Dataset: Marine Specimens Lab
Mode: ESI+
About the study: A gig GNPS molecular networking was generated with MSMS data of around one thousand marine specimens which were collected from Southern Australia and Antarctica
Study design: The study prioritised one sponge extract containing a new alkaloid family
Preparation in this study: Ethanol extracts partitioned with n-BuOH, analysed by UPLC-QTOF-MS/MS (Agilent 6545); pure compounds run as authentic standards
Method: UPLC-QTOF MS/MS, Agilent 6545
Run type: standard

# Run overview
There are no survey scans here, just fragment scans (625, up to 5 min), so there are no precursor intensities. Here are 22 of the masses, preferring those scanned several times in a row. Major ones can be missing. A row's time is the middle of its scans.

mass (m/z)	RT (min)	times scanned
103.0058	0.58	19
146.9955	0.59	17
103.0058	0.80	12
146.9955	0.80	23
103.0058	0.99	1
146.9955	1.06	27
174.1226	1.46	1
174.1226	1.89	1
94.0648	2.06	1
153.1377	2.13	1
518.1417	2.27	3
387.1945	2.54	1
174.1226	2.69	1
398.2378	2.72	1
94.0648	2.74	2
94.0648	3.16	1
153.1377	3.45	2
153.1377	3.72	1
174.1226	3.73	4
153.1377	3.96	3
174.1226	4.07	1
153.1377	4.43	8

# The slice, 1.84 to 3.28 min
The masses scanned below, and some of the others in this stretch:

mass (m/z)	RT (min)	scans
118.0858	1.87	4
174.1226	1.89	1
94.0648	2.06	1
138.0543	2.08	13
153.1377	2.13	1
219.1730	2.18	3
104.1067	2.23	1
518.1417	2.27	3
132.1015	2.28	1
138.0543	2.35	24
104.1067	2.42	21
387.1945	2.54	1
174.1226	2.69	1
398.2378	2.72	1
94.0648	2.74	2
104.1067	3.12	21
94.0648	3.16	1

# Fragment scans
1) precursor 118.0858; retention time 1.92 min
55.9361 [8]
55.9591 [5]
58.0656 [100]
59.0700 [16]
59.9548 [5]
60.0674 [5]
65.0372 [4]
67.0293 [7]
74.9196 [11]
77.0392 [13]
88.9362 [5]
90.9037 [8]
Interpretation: Ion formula C5H12NO2+; adduct and structure open. Estimated probability 0.99. Class: Carboxylic acids and derivatives.
Peak assignments:
  65.0372 C5H5+ (loss of 2 H2O + NH3)
  58.0656 C3H8N+ (loss of C2H4O2)

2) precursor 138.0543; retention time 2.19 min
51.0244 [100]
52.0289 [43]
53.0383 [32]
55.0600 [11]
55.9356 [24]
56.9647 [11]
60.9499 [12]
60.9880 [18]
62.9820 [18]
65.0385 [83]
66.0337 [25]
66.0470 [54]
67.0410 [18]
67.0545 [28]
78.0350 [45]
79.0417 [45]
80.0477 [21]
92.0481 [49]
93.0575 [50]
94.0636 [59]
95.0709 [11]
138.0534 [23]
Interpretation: Ion formula C7H8NO2+; adduct and structure open. Estimated probability 1.00. Class: Pyridines and derivatives.
Peak assignments:
  138.0534 C7H8NO2+ (precursor)
  94.0636 C6H8N+ (loss of CO2)
  92.0481 C6H6N+ (loss of CH2O2)
  78.0350 C5H4N+ (loss of C2H4O2)
  67.0545 C5H7+ (loss of C2HNO2)
  66.0337 C4H4N+ (loss of C3H4O2)
  65.0385 C5H5+ (loss of C2H3NO2)
  53.0383 C4H5+ (loss of C3H3NO2)

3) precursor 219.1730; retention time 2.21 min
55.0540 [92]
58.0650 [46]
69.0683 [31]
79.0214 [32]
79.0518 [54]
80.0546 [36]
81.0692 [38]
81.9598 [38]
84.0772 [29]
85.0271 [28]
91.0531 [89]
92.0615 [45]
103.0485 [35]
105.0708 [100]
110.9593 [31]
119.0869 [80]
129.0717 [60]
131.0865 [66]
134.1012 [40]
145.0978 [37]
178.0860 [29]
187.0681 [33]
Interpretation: Ion formula C15H23O+; adduct and structure open. Much of the strong signal is not assigned to this ion.

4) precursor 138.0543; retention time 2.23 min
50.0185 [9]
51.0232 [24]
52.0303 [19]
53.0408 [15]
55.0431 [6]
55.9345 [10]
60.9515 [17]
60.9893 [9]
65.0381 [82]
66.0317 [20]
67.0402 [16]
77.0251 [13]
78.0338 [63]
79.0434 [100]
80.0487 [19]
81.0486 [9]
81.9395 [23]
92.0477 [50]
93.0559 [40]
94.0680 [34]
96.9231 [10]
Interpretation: Ion formula C7H8NO2+; adduct and structure open. This scan alone may not settle the call.

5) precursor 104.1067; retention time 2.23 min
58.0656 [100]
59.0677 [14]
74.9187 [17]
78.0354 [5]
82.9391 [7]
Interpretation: Ion formula C5H14NO+; adduct and structure open. Estimated probability 0.98. Class: Organonitrogen compounds. This scan alone may not settle the call.
Peak assignments:
  58.0656 C3H8N+ (loss of C2H6O)

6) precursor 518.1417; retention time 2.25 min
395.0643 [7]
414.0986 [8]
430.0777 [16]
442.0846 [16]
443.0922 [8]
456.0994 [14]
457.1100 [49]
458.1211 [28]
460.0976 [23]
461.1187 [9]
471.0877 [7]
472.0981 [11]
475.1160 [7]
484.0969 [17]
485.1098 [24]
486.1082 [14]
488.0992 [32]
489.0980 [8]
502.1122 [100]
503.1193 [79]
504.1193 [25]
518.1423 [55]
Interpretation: Mass differences fit C2H6O to 472.0981, C2H4O2 to 458.1211.

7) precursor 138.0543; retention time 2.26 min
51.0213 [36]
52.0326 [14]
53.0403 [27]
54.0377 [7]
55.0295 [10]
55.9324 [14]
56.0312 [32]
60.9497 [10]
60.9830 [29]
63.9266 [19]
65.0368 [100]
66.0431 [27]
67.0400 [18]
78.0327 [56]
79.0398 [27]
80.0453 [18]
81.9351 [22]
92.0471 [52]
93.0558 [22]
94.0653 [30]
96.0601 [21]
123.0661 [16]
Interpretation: Ion formula C7H8NO2+; adduct and structure open. This scan alone may not settle the call. Much of the strong signal is not assigned to this ion.

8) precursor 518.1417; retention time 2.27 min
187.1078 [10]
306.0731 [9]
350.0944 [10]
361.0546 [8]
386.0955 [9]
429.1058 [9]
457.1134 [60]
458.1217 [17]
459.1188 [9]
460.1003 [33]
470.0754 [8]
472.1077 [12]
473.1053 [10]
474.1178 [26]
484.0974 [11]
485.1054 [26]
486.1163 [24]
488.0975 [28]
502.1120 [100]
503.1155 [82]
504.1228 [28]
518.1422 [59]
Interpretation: Mass differences fit CH4O to 486.1163, C2H4O2 to 458.1217.

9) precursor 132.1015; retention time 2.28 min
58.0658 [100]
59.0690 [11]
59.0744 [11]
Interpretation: Ion C6H14NO2+, likely [M+H]+ of C6H13NO2; structure open. This scan alone may not settle the call. Estimated probability 0.86.
Peak assignments:
  58.0658 C3H8N+ (loss of C3H6O2)
Possible structures for C6H13NO2 [M+H]+ (probability):
  Alanine betaine, CC(C(=O)[O-])[N+](C)(C)C 0.25
  other 0.75

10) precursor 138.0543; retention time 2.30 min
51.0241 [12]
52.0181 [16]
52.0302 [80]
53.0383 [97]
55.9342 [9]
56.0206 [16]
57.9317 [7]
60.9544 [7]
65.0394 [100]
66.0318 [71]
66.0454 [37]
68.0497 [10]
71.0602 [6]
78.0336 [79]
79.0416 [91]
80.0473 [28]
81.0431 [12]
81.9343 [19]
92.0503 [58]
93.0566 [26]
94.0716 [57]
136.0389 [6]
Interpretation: Ion formula C7H8NO2+; adduct and structure open. Estimated probability 0.98. Class: Pyridines and derivatives. This scan alone may not settle the call.
Peak assignments:
  92.0503 C6H6N+ (loss of CH2O2)
  78.0336 C5H4N+ (loss of C2H4O2)
  65.0394 C5H5+ (loss of C2H3NO2)
  53.0383 C4H5+ (loss of C3H3NO2)
  52.0181 C3H2N+ (loss of C4H6O2)
  51.0241 C4H3+ (loss of C3H5NO2)

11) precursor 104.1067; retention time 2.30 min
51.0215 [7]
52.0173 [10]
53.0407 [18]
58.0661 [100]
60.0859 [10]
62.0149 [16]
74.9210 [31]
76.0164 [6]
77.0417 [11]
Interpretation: Ion formula C5H14NO+; adduct and structure open. Estimated probability 0.98. Class: Organonitrogen compounds. This scan alone may not settle the call.
Peak assignments:
  58.0661 C3H8N+ (loss of C2H6O)

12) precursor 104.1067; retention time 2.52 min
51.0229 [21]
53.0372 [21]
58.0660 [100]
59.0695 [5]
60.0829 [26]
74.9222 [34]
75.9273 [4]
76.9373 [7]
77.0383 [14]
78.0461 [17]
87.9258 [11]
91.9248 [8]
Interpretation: Ion formula C5H14NO+; adduct and structure open. This scan alone may not settle the call.

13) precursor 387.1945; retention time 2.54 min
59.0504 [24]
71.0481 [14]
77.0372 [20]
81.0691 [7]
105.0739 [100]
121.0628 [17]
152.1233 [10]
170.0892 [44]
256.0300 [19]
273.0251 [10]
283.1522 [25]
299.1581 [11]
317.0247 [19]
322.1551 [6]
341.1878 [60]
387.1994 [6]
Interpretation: Mass differences fit CH2O2 to 341.1878. By mass alone: 59.0504 C3H7O+.

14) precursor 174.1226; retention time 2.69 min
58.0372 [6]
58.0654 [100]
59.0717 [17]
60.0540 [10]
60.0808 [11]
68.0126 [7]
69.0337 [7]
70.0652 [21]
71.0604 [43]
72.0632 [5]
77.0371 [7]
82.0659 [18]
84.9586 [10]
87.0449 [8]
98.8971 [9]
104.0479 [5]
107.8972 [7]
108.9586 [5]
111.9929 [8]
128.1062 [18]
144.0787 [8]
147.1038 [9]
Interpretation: Ion C7H16N3O2+, likely [M+H]+ of C7H15N3O2; structure open. Estimated probability 0.72.
Peak assignments:
  87.0449 C4H7O2+ (loss of C3H9N3)
  82.0659 C5H8N+ (loss of C2H8N2O2)
  77.0371 C6H5+
  71.0604 C3H7N2+
  70.0652 C4H8N+
  69.0337 C4H5O+
  68.0126 C3H2NO+
  60.0808 C3H10N+
  58.0654 C3H8N+

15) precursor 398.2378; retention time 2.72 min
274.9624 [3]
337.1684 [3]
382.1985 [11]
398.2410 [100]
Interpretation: Ion formula C21H33N3NaO3+; adduct and structure open. Another ion of the same compound would help confirm this.

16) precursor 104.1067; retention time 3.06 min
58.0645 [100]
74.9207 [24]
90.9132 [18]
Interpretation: Ion formula C5H14NO+; adduct and structure open. Estimated probability 0.97.
Peak assignments:
  58.0645 C3H8N+ (loss of C2H6O)

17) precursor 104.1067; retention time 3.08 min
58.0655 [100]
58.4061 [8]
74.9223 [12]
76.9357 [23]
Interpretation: Ion formula C5H14NO+; adduct and structure open. Estimated probability 0.97.
Peak assignments:
  58.0655 C3H8N+ (loss of C2H6O)

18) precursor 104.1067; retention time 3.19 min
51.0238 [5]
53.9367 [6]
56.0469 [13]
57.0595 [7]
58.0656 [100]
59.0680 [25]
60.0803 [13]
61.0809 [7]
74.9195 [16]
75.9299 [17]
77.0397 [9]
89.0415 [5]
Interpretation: Ion formula C5H14NO+; adduct and structure open. Estimated probability 0.98. Class: Organonitrogen compounds. This scan alone may not settle the call.
Peak assignments:
  60.0803 C3H10N+ (loss of C2H4O)
  58.0656 C3H8N+ (loss of C2H6O)

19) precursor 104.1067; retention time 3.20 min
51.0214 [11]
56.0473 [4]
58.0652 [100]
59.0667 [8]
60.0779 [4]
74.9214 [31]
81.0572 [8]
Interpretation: Ion formula C5H14NO+; adduct and structure open. Estimated probability 1.00. Class: Organonitrogen compounds.
Peak assignments:
  58.0652 C3H8N+ (loss of C2H6O)

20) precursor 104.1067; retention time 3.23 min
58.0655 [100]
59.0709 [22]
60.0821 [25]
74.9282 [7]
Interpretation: Ion formula C5H14NO+; adduct and structure open. Estimated probability 1.00. Class: Organonitrogen compounds.
Peak assignments:
  60.0821 C3H10N+ (loss of C2H4O)
  58.0655 C3H8N+ (loss of C2H6O)

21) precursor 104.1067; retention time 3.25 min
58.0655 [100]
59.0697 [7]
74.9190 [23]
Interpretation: Ion formula C5H14NO+; adduct and structure open. Estimated probability 1.00. Class: Organonitrogen compounds.
Peak assignments:
  58.0655 C3H8N+ (loss of C2H6O)

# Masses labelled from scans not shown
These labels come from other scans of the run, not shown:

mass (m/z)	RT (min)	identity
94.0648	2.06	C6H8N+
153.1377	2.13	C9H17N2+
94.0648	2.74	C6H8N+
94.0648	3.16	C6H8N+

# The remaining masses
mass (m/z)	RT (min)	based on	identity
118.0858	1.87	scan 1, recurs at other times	C5H12NO2+ (perhaps background, or a peak's tail)
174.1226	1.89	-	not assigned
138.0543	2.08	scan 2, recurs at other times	C7H8NO2+ (perhaps background, or a peak's tail)
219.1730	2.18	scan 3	probably C15H23O+ (the spectrum may be mixed)
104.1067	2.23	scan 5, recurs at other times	probably C5H14NO+ (perhaps background, or a peak's tail)
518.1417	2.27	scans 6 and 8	not assigned
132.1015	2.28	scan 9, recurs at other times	probably C6H13NO2 [M+H]+ (perhaps background, or a peak's tail)
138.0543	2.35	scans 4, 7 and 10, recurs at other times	probably C7H8NO2+ (perhaps background, or a peak's tail)
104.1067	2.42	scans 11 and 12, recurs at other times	probably C5H14NO+ (perhaps background, or a peak's tail)
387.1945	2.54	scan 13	not assigned
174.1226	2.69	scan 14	probably C7H15N3O2 [M+H]+
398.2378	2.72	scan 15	probably C21H33N3NaO3+
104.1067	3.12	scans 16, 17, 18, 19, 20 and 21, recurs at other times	C5H14NO+ (perhaps background, or a peak's tail)